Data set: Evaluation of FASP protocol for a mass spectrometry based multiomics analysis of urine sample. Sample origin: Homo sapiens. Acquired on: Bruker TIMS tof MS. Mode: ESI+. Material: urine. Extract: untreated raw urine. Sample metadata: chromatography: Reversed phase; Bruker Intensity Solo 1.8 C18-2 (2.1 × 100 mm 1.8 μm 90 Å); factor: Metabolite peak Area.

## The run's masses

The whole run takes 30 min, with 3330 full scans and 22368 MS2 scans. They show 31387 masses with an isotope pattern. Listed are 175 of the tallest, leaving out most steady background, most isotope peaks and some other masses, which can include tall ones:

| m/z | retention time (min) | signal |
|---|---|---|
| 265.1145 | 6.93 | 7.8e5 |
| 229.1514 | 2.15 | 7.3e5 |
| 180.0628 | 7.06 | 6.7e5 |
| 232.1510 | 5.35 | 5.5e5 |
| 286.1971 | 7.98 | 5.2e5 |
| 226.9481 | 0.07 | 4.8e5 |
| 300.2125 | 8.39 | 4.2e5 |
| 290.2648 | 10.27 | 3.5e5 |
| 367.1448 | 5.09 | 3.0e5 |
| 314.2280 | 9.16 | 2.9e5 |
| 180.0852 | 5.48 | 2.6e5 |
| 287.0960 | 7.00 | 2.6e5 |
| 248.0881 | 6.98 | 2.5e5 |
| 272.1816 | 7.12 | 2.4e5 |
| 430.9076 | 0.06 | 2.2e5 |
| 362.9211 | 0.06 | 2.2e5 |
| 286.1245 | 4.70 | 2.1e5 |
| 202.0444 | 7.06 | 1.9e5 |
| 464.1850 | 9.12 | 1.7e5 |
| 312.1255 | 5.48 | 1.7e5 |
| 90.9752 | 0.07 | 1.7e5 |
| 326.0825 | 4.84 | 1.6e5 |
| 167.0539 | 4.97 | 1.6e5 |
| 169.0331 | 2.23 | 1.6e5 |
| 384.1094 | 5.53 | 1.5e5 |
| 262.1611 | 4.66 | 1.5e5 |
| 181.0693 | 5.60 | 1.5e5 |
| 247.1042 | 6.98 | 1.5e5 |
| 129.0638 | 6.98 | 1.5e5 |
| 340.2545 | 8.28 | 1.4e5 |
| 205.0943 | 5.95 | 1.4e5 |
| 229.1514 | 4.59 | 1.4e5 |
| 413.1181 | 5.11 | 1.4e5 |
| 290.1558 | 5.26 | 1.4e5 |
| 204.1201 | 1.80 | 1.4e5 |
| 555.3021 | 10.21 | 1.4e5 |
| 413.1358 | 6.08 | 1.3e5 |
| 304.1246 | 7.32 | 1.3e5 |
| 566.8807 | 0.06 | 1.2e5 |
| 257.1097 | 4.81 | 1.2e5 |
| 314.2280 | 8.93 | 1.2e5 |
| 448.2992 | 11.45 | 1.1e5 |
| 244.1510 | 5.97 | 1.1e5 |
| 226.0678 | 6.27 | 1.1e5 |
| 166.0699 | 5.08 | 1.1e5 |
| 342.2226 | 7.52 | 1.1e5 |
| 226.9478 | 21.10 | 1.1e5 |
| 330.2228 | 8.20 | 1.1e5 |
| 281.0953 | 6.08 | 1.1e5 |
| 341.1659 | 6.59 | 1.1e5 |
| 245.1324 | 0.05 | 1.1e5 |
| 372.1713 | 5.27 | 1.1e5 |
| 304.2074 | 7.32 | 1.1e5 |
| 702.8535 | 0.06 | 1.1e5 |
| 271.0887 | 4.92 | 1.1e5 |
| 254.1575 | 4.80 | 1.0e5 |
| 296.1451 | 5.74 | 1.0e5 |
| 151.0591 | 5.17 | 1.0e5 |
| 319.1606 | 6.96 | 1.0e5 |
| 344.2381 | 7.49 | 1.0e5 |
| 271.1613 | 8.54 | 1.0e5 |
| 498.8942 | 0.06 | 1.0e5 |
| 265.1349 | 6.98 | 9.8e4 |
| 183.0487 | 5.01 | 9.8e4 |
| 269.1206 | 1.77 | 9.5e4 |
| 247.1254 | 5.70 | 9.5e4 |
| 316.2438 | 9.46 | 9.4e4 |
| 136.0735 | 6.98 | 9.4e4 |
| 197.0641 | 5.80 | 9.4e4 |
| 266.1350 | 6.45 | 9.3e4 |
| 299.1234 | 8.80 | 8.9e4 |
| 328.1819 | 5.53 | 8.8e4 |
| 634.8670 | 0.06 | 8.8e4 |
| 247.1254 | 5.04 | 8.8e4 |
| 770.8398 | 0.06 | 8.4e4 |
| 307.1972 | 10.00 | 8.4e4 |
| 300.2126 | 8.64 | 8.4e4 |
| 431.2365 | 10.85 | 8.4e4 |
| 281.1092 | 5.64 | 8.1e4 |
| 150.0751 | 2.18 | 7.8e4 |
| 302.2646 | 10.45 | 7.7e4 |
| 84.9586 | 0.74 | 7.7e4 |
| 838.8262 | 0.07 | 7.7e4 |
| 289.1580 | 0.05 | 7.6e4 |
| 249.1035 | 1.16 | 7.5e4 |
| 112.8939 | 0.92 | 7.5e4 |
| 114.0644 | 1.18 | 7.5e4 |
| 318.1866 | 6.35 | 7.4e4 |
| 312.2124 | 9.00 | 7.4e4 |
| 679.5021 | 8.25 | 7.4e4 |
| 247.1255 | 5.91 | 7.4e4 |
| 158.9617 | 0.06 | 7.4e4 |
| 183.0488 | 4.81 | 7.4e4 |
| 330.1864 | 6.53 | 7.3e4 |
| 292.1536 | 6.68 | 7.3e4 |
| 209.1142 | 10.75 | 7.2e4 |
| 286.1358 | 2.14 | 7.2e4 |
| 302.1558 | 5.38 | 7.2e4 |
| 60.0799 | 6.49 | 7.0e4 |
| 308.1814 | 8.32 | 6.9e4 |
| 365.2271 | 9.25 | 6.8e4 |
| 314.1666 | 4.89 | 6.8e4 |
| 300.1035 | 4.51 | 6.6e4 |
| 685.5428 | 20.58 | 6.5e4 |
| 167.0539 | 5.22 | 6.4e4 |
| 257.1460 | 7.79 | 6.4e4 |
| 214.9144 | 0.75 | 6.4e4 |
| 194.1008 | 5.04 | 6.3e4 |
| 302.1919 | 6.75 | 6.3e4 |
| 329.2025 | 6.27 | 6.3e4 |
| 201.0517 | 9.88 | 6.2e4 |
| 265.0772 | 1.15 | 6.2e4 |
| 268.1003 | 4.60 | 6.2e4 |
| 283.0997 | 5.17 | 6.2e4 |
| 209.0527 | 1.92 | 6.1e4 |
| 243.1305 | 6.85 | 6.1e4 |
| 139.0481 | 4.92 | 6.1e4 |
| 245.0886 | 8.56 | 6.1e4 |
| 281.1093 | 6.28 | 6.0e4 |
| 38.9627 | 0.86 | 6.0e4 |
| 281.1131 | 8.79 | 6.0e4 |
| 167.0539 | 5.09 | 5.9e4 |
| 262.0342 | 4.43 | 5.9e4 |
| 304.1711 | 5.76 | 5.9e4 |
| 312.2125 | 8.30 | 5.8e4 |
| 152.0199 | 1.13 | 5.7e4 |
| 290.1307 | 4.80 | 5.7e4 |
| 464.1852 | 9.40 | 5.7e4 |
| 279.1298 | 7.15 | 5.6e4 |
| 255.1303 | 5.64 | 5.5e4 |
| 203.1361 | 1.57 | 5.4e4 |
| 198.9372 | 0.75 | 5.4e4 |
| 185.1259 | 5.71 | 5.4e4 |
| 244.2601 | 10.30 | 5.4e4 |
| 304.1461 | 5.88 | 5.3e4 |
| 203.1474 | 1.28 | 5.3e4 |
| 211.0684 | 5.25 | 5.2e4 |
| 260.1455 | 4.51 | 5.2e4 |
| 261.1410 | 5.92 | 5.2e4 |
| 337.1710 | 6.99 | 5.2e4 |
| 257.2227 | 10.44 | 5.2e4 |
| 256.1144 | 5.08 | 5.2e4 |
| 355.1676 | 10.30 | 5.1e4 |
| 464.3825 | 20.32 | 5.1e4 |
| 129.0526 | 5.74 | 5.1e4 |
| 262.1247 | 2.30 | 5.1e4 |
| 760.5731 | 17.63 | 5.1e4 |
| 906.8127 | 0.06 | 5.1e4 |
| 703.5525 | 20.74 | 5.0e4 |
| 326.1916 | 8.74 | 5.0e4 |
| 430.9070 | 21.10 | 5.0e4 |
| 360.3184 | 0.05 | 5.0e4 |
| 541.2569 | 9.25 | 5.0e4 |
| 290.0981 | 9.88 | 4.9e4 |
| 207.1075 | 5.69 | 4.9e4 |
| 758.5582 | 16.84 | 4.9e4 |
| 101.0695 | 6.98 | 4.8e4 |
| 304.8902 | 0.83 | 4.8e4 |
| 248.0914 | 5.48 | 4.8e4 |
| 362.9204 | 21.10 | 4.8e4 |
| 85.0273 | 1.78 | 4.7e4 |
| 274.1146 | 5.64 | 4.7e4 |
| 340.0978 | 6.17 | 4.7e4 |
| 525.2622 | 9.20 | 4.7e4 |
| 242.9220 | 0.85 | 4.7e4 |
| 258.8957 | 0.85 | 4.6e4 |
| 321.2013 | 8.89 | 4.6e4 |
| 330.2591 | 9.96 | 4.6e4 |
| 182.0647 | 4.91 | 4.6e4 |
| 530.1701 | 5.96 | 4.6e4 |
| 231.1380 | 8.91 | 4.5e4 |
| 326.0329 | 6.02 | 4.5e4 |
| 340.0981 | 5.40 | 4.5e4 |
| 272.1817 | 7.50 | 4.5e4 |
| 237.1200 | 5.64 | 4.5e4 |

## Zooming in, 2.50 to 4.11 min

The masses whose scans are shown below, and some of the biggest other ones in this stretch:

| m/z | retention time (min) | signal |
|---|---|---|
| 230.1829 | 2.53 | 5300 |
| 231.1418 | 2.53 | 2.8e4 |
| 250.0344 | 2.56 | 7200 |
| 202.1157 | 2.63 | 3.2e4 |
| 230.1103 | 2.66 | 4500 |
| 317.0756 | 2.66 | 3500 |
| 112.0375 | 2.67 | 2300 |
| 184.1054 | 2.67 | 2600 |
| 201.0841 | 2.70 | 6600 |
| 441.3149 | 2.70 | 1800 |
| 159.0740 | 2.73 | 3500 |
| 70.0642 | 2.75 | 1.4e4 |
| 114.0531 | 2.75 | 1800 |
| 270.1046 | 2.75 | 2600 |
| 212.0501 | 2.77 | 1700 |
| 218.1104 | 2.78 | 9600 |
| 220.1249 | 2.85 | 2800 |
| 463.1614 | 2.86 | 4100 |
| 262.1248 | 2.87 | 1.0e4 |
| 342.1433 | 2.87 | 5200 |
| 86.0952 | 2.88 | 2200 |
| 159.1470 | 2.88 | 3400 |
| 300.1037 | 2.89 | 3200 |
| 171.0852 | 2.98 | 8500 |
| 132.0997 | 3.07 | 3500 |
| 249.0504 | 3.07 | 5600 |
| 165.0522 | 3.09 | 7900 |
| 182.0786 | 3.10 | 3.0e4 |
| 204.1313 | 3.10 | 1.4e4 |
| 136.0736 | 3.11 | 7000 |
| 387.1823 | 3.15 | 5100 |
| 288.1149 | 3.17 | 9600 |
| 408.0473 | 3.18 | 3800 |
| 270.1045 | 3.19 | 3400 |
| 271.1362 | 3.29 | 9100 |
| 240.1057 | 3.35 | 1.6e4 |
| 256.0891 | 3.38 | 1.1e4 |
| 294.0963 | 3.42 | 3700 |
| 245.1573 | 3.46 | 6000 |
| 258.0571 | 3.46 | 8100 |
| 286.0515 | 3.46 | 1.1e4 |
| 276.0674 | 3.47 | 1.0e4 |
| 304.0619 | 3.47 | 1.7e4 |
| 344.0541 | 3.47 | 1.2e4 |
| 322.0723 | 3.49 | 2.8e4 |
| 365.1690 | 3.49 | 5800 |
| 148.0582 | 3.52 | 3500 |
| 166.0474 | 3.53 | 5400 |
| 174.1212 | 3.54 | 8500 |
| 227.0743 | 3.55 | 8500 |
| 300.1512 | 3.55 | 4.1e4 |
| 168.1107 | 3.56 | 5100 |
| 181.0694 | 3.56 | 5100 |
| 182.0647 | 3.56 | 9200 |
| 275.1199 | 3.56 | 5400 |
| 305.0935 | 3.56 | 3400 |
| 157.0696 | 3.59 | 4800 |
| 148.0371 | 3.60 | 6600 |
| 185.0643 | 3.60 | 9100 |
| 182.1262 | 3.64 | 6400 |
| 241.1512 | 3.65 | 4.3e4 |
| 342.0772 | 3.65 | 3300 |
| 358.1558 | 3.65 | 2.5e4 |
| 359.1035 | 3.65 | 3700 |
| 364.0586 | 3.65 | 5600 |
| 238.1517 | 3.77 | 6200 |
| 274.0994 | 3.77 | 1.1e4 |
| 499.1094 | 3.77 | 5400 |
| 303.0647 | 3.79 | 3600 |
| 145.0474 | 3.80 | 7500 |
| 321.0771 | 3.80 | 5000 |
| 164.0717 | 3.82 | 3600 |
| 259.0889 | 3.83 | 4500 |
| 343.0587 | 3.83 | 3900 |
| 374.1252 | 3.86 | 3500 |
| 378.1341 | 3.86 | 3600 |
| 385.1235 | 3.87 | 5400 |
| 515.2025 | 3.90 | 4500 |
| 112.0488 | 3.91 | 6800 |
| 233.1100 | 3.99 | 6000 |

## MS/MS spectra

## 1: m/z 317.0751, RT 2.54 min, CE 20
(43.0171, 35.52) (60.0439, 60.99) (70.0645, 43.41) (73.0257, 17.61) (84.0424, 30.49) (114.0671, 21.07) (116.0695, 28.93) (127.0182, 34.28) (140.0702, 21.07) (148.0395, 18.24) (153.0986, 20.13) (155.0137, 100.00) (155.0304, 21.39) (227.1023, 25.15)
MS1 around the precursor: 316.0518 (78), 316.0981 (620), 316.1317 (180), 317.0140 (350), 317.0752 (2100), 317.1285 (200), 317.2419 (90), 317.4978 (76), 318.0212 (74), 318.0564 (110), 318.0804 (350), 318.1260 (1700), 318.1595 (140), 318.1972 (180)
By mass alone: 116.0695 C5H10NO2+, 70.0645 C4H8N+, 60.0439 C2H6NO+, 43.0171 C2H3O+. Possible markers: 70.0645 (proline immonium).

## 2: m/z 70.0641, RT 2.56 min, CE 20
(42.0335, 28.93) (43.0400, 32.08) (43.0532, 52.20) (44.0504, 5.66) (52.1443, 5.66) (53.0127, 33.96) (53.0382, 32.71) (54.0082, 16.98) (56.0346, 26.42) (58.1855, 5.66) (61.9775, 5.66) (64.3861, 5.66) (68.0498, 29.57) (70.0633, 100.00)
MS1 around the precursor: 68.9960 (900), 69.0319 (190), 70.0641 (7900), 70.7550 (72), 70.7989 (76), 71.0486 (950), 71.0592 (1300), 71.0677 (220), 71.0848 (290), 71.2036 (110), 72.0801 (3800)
Ion formula C4H8N+; adduct and structure open. Possibly formed in the source.
Peak assignments:
- 70.0633 C4H8N+ precursor
- 53.0382 C4H5+
- 44.0504 C2H6N+
- 43.0532 C3H7+
- 42.0335 C2H4N+

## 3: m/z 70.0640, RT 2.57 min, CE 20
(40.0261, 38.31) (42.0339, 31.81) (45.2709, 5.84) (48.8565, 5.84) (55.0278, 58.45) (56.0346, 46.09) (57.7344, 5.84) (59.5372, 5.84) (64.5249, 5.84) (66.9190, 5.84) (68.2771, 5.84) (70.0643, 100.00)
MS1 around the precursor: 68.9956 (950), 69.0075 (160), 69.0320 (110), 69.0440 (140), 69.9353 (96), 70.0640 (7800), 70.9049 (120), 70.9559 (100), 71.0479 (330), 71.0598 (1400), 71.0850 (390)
Ion formula C4H8N+; adduct and structure open. This scan alone may not settle the call. Much of the strong signal is not assigned to this ion.

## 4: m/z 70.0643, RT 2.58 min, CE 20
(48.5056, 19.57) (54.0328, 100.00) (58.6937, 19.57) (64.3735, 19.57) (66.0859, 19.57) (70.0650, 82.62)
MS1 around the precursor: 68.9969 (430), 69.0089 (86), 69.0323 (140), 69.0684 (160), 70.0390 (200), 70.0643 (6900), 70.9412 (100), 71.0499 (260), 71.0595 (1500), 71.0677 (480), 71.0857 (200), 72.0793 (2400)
Ion C4H8N+, likely [M+H]+ of C4H7N; structure open. This scan alone may not settle the call.
Chance of each structure for C4H7N [M+H]+:
- 1-Pyrroline, C1=NCCC1 (0.14)
- Butyronitrile, CCCC#N (0.08)
- something else (0.78)
Peak assignments:
- 70.0650 C4H8N+ precursor
- 54.0328 C3H4N+

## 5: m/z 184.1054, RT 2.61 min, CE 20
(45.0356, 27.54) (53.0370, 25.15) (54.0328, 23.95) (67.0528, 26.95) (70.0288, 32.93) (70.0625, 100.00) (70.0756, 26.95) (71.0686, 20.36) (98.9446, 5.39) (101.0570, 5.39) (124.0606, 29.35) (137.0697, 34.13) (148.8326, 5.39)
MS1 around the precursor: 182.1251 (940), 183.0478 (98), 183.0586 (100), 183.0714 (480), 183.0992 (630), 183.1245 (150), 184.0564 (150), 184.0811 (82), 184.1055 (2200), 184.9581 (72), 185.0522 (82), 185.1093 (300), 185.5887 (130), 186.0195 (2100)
Ion formula C8H14N3O2+; adduct and structure open. This scan alone may not settle the call.
Peak assignments:
- 137.0697 C7H9N2O+
- 70.0288 C3H4NO+
- 67.0528 C5H7+
- 54.0328 C3H4N+
- 53.0370 C4H5+

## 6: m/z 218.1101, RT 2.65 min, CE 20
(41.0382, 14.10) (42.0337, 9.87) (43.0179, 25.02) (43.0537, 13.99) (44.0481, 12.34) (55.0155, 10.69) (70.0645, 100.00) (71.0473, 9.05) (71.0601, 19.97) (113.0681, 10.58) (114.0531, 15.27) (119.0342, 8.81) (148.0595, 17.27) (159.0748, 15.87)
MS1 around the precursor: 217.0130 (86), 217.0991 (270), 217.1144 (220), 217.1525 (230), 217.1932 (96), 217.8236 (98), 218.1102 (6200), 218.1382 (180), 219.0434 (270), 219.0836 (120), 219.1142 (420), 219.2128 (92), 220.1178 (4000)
Tentatively Acetylcitrulline, CC(=O)NC(CCCNC(N)=O)C(=O)O (C8H15N3O4, [M+H]+). Class: Carboxylic acids and derivatives. This scan alone may not settle the call.
Chance of each structure for C8H15N3O4 [M+H]+:
- Acetylcitrulline, CC(=O)NC(CCCNC(N)=O)C(=O)O (0.66)
- something else (0.34)
Peak assignments:
- 159.0748 C6H11N2O3+
- 148.0595 C5H10NO4+
- 119.0342 C4H7O4+
- 114.0531 C5H8NO2+
- 71.0601 C3H7N2+
- 70.0645 C4H8N+
- 44.0481 C2H6N+
- 43.0537 C3H7+
- 43.0179 C2H3O+
- 42.0337 C2H4N+
- 41.0382 C3H5+

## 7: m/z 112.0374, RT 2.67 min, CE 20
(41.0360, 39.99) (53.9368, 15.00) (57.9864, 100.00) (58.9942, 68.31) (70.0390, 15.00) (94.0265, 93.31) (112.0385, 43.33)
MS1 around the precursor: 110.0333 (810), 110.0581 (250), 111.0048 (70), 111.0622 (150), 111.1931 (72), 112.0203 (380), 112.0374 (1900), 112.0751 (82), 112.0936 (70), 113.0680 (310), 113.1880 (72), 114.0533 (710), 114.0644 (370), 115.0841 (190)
Ion formula C5H6NO2+; adduct and structure open. This scan alone may not settle the call. Much of the strong signal is not assigned to this ion.

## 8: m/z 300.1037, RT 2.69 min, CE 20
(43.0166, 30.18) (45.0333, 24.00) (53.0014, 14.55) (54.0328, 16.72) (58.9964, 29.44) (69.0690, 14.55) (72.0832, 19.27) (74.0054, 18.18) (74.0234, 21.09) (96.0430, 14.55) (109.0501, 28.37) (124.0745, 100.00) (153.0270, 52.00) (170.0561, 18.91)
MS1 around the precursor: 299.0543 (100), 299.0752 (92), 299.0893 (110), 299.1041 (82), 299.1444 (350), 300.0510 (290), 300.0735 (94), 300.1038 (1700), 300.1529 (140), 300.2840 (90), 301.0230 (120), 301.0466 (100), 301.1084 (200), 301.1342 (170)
Ion formula probably C13H18NO7+. This scan alone may not settle the call.
Peak assignments:
- 124.0745 C7H10NO+
- 109.0501 C3H9O4+
- 96.0430 C5H6NO+
- 74.0234 C2H4NO2+
- 69.0690 C5H9+
- 54.0328 C3H4N+
- 53.0014 C3HO+
- 45.0333 C2H5O+
- 43.0166 C2H3O+

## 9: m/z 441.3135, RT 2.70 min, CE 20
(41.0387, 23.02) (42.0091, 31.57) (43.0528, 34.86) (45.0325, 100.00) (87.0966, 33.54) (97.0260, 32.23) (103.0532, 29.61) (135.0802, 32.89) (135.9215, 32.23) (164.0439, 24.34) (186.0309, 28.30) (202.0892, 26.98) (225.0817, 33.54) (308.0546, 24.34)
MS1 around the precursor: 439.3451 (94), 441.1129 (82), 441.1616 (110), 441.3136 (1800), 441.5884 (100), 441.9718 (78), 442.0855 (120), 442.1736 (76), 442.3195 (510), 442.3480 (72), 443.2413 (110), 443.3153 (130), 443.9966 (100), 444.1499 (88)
By mass alone: 45.0325 C2H5O+, 43.0528 C3H7+, 41.0387 C3H5+.

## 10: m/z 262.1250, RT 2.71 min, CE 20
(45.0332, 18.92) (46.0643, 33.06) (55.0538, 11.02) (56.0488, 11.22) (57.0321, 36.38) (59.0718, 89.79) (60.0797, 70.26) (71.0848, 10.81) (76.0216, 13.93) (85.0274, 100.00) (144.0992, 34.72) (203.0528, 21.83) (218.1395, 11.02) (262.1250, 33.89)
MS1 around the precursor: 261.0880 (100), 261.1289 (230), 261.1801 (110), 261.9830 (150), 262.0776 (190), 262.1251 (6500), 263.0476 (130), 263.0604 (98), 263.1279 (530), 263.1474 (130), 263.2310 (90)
Ion C11H20NO6+, likely [M+H]+ of C11H19NO6; structure open.
Peak assignments:
- 262.1250 C11H20NO6+ precursor
- 218.1395 C10H20NO4+
- 203.0528 C8H11O6+
- 85.0274 C4H5O2+
- 71.0848 C5H11+
- 60.0797 C3H10N+
- 57.0321 C3H5O+
- 56.0488 C3H6N+
- 55.0538 C4H7+
- 46.0643 C2H8N+
- 45.0332 C2H5O+

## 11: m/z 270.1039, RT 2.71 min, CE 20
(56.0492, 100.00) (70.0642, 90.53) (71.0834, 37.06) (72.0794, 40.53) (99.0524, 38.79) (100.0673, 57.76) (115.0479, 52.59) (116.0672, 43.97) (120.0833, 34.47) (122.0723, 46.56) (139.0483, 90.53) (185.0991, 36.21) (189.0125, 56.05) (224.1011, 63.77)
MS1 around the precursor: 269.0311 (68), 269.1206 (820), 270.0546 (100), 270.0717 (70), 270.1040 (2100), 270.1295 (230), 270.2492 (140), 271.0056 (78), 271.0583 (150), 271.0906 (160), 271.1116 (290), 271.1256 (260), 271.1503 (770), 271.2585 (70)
Ion formula probably C9H17N3NaO5+. This ion alone may not settle the call.
Peak assignments:
- 224.1011 C8H15N3NaO3+
- 99.0524 C2H8N2NaO+
- 72.0794 C4H10N+
- 71.0834 C5H11+
- 70.0642 C4H8N+
- 56.0492 C3H6N+

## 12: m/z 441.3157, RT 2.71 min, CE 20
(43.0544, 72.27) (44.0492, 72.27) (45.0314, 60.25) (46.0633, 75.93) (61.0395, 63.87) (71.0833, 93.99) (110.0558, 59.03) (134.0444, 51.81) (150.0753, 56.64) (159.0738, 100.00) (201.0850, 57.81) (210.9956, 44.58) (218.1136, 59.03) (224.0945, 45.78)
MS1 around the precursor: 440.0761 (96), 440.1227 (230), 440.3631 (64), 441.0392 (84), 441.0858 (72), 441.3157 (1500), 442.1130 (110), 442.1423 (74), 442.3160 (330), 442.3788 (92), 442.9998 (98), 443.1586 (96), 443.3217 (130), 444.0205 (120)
By mass alone: 71.0833 C5H11+, 46.0633 C2H8N+, 45.0314 C2H5O+, 44.0492 C2H6N+, 43.0544 C3H7+.

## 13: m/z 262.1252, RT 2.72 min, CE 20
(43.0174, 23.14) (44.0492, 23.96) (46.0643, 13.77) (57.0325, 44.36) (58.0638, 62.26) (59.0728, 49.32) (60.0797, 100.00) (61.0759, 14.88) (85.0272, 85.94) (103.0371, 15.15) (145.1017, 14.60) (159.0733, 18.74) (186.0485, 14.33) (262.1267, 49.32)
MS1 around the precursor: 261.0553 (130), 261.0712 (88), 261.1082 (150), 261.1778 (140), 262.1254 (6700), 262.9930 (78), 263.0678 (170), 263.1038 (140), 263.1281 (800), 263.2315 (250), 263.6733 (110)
Ion formula probably C11H20NO6+.
Peak assignments:
- 262.1267 C11H20NO6+ precursor
- 103.0371 C4H7O3+
- 85.0272 C4H5O2+
- 60.0797 C3H10N+
- 58.0638 C3H8N+
- 57.0325 C3H5O+
- 46.0643 C2H8N+
- 44.0492 C2H6N+
- 43.0174 C2H3O+

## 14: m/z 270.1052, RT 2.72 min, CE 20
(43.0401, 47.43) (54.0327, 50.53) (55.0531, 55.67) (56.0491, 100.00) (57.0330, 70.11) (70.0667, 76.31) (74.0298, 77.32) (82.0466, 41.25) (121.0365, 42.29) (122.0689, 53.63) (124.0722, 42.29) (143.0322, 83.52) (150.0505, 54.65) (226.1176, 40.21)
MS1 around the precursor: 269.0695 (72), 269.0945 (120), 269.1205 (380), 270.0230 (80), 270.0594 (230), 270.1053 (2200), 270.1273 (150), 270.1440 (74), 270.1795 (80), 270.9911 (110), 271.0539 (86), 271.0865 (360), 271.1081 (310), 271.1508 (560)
Ion formula probably C9H17N3NaO5+. This ion alone may not settle the call.
Peak assignments:
- 226.1176 C8H17N3NaO3+
- 121.0365 C4H6N2NaO+
- 57.0330 C3H5O+
- 56.0491 C3H6N+
- 55.0531 C4H7+

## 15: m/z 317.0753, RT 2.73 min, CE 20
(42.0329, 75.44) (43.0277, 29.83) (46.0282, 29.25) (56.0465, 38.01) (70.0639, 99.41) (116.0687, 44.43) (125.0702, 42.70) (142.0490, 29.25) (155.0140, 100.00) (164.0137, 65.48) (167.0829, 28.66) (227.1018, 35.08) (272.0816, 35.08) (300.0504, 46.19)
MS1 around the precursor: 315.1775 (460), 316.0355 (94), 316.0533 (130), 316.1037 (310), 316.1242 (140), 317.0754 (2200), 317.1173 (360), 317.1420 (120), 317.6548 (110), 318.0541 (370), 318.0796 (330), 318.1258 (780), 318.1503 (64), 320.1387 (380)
Mass differences fit NH3 to 300.0504. By mass alone: 116.0687 C5H10NO2+, 70.0639 C4H8N+, 42.0329 C2H4N+. Possible markers: 70.0639 (proline immonium). Formula candidates: C10H18N2NaO6S+ 0.21; C12H17N2O6S+ 0.14.

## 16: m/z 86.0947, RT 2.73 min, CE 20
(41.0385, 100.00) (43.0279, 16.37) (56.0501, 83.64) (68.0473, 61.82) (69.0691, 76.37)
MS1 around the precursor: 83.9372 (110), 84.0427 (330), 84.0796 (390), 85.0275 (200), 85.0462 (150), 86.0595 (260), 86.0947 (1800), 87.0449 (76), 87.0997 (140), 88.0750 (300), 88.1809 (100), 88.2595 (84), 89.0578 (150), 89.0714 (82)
Mass differences fit NH3 to 69.0691. Formula candidates: C5H12N+ 0.63. Top candidate: [M+H]+ of C5H11N. Under C5H12N+: assigned product ions: 69.0691 C5H9+, 56.0501 C3H6N+, 41.0385 C3H5+.

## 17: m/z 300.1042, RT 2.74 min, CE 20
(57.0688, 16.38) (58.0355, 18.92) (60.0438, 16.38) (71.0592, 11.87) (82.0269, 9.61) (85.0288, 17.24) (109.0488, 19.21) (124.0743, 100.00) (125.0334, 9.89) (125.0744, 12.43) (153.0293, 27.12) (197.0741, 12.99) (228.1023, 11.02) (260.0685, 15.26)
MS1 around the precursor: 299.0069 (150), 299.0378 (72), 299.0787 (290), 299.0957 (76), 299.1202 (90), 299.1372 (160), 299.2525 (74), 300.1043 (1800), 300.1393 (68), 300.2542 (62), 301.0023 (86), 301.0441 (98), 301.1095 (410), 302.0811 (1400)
Ion formula probably C13H18NO7+. This scan alone may not settle the call.
Peak assignments:
- 124.0743 C7H10NO+
- 109.0488 C3H9O4+
- 85.0288 C4H5O2+
- 82.0269 C4H4NO+
- 60.0438 C2H6NO+
- 57.0688 C4H9+

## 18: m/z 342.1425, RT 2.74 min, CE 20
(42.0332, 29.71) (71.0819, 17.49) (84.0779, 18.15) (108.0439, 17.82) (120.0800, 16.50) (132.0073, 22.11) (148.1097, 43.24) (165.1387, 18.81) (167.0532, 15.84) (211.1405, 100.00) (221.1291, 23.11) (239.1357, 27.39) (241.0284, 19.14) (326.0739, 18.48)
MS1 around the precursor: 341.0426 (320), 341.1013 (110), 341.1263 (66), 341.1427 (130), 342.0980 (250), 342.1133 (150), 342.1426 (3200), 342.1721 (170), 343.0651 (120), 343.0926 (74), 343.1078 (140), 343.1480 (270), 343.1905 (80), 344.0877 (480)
By mass alone: 165.1387 C10H17N2+, 42.0332 C2H4N+.

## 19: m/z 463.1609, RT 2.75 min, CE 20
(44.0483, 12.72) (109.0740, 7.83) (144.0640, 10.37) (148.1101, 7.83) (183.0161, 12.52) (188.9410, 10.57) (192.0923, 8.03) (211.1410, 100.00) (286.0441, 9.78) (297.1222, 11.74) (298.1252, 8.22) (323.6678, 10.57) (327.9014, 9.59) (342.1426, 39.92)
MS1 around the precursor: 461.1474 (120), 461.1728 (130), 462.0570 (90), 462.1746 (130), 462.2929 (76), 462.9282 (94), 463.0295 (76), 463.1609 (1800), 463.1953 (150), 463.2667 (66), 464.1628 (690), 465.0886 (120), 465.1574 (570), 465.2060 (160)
By mass alone: 44.0483 C2H6N+. Formula candidates: C21H27N4O6S+ 0.13.

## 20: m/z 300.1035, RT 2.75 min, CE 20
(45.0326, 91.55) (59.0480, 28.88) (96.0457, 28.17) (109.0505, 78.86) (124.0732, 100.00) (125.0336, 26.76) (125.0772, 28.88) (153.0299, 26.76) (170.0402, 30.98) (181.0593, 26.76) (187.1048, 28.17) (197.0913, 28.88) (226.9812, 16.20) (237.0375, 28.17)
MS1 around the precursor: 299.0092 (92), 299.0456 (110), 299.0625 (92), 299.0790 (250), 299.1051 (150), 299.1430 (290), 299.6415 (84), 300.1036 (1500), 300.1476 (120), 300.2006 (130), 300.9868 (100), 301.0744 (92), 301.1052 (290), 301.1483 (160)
Ion formula probably C13H18NO7+. This scan alone may not settle the call.
Peak assignments:
- 237.0375 C11H9O6+
- 124.0732 C7H10NO+
- 109.0505 C3H9O4+
- 96.0457 C5H6NO+
- 59.0480 C3H7O+
- 45.0326 C2H5O+

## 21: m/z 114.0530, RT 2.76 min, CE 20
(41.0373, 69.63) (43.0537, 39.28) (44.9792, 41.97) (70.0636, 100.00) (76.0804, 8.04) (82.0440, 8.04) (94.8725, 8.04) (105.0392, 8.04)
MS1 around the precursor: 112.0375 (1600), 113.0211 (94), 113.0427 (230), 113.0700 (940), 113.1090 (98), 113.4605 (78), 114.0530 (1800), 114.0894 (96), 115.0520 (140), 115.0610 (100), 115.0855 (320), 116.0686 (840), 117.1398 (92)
Appears at about the same time as scan 6, which has this ion among its fragments, so it may be a piece broken off in the ion source. Without that clue: Ion formula probably C5H8NO2+.
Chance of each structure for C5H7NO2 [M+H]+:
- 3,4-Dihydro-2H-pyrrole-5-carboxylic acid, O=C(O)C1=NCCC1 (0.26)
- 5-ethenyl-1,3-oxazolidin-2-one, C=CC1CNC(=O)O1 (0.03)
- something else (0.71)
Peak assignments:
- 70.0636 C4H8N+
- 43.0537 C3H7+
- 41.0373 C3H5+

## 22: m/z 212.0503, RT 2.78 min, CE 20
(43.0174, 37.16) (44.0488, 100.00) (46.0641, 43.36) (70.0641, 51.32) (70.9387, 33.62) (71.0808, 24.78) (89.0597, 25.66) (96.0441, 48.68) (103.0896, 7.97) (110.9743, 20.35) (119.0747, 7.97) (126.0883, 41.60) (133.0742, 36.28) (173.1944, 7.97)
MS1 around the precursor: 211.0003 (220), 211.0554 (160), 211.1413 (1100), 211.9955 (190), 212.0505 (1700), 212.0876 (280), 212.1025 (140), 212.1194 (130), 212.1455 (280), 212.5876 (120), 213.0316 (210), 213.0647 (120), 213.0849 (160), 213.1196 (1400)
Ion formula probably C7H11NNaO5+. This ion alone may not settle the call.
Peak assignments:
- 96.0441 C5H6NO+
- 89.0597 C4H9O2+
- 70.0641 C4H8N+
- 46.0641 C2H8N+
- 44.0488 C2H6N+
- 43.0174 C2H3O+

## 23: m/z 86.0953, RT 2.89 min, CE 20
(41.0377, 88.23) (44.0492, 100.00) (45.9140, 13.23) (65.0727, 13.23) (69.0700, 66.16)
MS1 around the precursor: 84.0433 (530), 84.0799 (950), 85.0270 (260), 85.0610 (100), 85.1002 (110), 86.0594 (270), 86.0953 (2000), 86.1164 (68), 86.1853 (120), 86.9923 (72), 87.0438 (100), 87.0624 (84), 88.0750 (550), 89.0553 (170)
Ion C5H12N+, likely [M+H]+ of C5H11N; structure open.
Chance of each structure for C5H11N [M+H]+:
- Piperidine, C1CCNCC1 (0.16)
- 2-Methylpyrrolidine, CC1CCCN1 (0.08)
- something else (0.76)
Peak assignments:
- 69.0700 C5H9+
- 44.0492 C2H6N+
- 41.0377 C3H5+

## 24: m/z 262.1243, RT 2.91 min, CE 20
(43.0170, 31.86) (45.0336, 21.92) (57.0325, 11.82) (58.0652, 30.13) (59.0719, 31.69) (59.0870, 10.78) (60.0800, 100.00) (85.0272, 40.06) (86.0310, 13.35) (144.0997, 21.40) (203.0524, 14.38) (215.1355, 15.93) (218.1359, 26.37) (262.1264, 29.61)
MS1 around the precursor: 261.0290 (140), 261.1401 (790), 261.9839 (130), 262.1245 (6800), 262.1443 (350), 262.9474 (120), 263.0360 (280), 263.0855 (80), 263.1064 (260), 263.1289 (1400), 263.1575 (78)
A weak lead: CAR 4:1;O2, C11H19NO6, [M+H]+. This scan alone may not settle the call.
Peak assignments:
- 262.1264 C11H20NO6+ precursor
- 218.1359 C10H20NO4+
- 203.0524 C8H11O6+
- 144.0997 C7H14NO2+
- 85.0272 C4H5O2+
- 60.0800 C3H10N+
- 59.0870 C4H11+
- 58.0652 C3H8N+
- 57.0325 C3H5O+
- 45.0336 C2H5O+
- 43.0170 C2H3O+

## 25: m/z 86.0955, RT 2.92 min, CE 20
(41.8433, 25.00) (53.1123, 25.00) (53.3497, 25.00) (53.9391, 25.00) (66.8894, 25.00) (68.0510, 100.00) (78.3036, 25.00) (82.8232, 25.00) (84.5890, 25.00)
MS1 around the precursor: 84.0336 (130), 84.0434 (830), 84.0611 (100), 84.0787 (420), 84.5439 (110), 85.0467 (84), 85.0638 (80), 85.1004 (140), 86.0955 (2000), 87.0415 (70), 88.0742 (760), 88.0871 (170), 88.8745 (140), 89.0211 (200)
Ion formula probably C5H12N+. Much of the strong signal is not assigned to this ion.

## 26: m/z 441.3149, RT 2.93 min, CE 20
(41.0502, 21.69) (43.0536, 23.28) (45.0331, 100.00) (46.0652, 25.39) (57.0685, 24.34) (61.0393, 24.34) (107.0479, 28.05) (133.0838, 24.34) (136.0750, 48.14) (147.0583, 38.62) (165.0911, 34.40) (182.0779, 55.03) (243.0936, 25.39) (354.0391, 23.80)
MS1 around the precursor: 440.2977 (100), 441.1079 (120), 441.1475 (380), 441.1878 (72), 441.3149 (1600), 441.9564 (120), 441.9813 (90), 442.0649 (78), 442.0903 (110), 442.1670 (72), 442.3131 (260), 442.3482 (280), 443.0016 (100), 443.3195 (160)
By mass alone: 57.0685 C4H9+, 46.0652 C2H8N+, 45.0331 C2H5O+, 43.0536 C3H7+.

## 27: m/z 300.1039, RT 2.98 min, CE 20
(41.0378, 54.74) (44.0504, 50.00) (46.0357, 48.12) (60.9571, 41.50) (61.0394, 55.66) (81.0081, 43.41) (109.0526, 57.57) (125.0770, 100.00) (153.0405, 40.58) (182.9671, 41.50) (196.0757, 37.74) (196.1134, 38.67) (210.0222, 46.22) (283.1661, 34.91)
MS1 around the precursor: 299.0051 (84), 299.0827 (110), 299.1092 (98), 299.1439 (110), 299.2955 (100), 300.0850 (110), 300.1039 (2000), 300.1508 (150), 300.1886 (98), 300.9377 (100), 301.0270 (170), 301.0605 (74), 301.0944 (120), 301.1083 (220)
Ion formula probably C13H18NO7+. This scan alone may not settle the call. Much of the strong signal is not assigned to this ion.

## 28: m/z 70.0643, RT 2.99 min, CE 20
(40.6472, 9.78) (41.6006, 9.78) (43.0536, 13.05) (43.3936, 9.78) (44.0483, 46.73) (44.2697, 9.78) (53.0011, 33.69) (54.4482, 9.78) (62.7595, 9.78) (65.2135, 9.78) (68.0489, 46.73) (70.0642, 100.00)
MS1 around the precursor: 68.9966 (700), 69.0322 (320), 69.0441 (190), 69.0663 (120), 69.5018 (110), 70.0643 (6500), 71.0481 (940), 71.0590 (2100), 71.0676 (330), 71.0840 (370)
Ion formula C4H8N+; adduct and structure open. Possibly formed in the source.

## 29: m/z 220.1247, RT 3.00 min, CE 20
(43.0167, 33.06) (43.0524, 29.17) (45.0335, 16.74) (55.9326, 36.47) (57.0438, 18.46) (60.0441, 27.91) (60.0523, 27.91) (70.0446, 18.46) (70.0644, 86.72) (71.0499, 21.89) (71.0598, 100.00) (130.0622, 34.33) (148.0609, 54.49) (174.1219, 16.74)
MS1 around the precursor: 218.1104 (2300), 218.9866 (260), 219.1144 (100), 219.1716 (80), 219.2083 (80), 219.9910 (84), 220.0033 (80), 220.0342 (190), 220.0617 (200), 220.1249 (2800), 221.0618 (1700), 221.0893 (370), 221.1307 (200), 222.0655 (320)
By mass alone: 43.0524 C3H7+.

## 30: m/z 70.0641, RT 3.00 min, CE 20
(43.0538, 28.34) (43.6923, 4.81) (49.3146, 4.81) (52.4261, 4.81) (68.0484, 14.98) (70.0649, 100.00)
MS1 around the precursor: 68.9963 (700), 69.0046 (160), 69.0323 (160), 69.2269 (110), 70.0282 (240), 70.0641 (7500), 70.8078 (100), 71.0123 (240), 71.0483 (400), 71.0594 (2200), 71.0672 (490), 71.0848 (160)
Ion formula C4H8N+; adduct and structure open. This scan alone may not settle the call.

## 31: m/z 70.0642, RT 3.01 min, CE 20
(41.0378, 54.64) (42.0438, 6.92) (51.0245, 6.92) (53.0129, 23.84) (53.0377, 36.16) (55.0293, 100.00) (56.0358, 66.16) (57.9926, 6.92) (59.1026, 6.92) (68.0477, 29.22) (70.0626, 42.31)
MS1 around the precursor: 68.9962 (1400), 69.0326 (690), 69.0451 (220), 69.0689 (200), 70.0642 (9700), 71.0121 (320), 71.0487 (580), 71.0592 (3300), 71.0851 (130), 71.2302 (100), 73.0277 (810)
Ion formula C4H8N+; adduct and structure open. This scan alone may not settle the call. Much of the strong signal is not assigned to this ion.

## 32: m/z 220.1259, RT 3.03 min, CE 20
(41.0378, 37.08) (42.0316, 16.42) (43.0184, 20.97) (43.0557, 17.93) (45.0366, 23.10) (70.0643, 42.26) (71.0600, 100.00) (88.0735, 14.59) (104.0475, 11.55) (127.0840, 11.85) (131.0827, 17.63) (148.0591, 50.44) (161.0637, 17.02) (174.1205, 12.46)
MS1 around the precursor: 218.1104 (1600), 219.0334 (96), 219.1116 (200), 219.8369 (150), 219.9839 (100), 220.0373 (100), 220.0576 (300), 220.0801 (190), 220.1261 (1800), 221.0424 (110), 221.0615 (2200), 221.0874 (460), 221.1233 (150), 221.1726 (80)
Mass differences fit CH2O2 to 174.1205. Formula candidates: C8H18N3O4+ 0.58. Top candidate: [M+H]+ of C8H17N3O4. Under C8H18N3O4+: peaks explained: 148.0591 C5H10NO4+, 131.0827 C5H11N2O2+, 127.0840 C6H11N2O+, 104.0475 C7H6N+, 88.0735 C4H10NO+, 71.0600 C3H7N2+, 70.0643 C4H8N+, 43.0557 C3H7+, 43.0184 C2H3O+, 41.0378 C3H5+.

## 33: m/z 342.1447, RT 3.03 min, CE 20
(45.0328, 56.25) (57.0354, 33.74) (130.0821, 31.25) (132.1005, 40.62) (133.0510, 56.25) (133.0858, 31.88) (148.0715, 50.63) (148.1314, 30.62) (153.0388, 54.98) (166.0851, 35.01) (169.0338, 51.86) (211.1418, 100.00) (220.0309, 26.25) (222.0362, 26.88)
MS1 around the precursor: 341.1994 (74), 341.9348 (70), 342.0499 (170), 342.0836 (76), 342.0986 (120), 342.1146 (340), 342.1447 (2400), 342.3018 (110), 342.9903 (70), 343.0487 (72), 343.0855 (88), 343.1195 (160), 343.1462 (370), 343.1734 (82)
By mass alone: 148.1314 C7H18NO2+, 45.0328 C2H5O+.

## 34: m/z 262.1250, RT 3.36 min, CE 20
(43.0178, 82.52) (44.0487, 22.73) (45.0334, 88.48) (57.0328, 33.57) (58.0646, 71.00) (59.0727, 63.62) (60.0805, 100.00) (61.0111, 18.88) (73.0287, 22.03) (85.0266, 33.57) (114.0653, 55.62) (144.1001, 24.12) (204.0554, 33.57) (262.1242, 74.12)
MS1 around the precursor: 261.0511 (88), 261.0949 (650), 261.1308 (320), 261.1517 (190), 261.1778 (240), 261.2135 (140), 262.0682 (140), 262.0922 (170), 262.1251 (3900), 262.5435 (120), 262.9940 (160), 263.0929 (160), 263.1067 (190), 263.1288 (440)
Ion formula probably C11H20NO6+. This scan alone may not settle the call.
Peak assignments:
- 262.1242 C11H20NO6+ precursor
- 144.1001 C7H14NO2+
- 85.0266 C4H5O2+
- 73.0287 C3H5O2+
- 60.0805 C3H10N+
- 58.0646 C3H8N+
- 57.0328 C3H5O+
- 45.0334 C2H5O+
- 44.0487 C2H6N+
- 43.0178 C2H3O+

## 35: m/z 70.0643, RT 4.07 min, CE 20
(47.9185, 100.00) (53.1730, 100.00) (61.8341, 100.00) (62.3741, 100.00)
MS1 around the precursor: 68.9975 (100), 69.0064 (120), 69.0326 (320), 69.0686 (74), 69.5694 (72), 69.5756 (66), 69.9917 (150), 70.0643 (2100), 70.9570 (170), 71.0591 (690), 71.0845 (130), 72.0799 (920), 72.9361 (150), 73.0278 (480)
Ion formula probably C4H8N+. This scan alone may not settle the call. Much of the strong signal is not assigned to this ion.

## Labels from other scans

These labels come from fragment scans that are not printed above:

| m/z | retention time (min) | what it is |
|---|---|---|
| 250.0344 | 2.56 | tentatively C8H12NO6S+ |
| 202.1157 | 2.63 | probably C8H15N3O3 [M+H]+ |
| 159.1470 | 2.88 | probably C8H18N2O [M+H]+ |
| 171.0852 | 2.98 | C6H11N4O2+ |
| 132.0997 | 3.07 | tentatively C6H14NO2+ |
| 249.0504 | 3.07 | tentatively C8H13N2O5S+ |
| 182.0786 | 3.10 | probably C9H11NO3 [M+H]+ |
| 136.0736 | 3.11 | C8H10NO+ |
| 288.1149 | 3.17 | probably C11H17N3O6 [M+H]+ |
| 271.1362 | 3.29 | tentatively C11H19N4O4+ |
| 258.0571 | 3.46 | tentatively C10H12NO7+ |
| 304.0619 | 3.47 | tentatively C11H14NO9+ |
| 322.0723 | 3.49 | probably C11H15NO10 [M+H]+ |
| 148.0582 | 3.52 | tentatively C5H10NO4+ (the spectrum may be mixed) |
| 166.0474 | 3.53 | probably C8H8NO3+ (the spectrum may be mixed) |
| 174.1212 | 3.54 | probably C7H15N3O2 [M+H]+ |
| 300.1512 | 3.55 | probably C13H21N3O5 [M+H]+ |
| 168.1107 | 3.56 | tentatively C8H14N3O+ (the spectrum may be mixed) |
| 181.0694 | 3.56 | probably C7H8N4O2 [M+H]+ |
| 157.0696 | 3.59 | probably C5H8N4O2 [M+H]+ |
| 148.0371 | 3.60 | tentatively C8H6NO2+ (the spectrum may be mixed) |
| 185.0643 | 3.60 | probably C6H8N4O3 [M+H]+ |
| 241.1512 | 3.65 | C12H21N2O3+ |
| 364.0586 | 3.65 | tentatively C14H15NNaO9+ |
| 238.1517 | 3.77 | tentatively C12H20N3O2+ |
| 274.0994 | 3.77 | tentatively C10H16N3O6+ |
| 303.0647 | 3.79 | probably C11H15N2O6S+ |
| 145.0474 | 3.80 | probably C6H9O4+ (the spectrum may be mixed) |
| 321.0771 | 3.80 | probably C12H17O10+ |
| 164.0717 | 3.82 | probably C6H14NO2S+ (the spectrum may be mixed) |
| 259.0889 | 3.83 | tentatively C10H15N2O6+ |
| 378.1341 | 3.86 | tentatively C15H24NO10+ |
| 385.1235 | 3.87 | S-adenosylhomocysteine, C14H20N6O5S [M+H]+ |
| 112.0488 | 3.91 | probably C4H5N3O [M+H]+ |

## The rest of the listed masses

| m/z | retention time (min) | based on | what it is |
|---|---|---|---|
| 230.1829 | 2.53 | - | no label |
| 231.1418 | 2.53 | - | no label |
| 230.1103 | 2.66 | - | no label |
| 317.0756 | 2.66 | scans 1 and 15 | no label |
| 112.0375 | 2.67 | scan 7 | probably C5H6NO2+ (the spectrum may be mixed) |
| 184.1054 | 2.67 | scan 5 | probably C8H14N3O2+ |
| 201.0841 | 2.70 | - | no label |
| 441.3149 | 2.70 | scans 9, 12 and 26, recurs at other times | no label (perhaps background, or a peak's tail) |
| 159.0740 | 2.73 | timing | probably an in-source fragment of the molecule that gives 218.1104 (tentatively Acetylcitrulline) |
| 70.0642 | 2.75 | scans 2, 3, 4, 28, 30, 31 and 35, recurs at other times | probably C4H7N [M+H]+ (perhaps background, or a peak's tail) |
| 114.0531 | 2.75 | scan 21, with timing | C5H8NO2+, probably an in-source fragment of the molecule that gives 218.1104 (tentatively Acetylcitrulline) |
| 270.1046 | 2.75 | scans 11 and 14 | tentatively C9H17N3NaO5+ |
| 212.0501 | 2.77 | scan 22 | tentatively C7H11NNaO5+ |
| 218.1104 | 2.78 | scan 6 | tentatively Acetylcitrulline, C8H15N3O4 [M+H]+ |
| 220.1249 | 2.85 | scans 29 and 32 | no label |
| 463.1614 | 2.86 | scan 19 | no label |
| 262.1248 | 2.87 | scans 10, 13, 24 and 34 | tentatively CAR 4:1;O2, C11H19NO6 [M+H]+ |
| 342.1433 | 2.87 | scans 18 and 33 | no label |
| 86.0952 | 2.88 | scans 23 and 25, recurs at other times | probably C5H11N [M+H]+ (perhaps background, or a peak's tail) |
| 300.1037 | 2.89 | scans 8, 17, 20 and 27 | tentatively C13H18NO7+ |
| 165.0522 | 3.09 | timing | probably [M+H-NH3]+ of the molecule that gives 182.0786 (C9H11NO3) |
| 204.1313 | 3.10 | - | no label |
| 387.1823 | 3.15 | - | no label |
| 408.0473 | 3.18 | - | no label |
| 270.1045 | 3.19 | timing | probably [M+H-H2O]+ of the molecule that gives 288.1149 (C11H17N3O6) |
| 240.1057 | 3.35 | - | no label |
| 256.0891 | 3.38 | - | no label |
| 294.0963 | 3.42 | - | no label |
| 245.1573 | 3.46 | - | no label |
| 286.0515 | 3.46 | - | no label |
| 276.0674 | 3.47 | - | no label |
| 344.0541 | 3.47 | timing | probably [M+Na]+ of the molecule that gives 322.0723 (C11H15NO10) |
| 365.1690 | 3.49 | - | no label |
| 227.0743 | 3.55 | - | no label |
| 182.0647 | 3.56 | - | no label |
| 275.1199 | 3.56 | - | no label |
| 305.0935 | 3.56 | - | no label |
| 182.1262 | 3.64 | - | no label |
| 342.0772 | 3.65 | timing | probably [M+H]+ of the molecule that gives 364.0586 (tentatively C14H15NO9) |
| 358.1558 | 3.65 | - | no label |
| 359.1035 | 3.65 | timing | probably [M+NH4]+ of the molecule that gives 364.0586 (tentatively C14H15NO9) |
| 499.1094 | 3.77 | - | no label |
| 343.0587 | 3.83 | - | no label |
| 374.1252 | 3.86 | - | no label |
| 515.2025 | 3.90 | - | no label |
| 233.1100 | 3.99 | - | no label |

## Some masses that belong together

- At 2.78 min, 3 masses probably come from one molecule, tentatively Acetylcitrulline (C8H15N3O4): 218.1104 [M+H]+, 114.0531 fragment and 159.0740 fragment.
- At 3.10 min, 2 masses probably come from one molecule, C9H11NO3: 182.0786 [M+H]+ and 165.0522 [M+H-NH3]+.
- At 3.17 min, 2 masses probably come from one molecule, C11H17N3O6: 288.1149 [M+H]+ and 270.1045 [M+H-H2O]+.
- At 3.49 min, 2 masses probably come from one molecule, C11H15NO10: 322.0723 [M+H]+ and 344.0541 [M+Na]+.
- At 3.65 min, 3 masses probably come from one molecule, C14H15NO9: 364.0586 [M+Na]+, 342.0772 [M+H]+ and 359.1035 [M+NH4]+.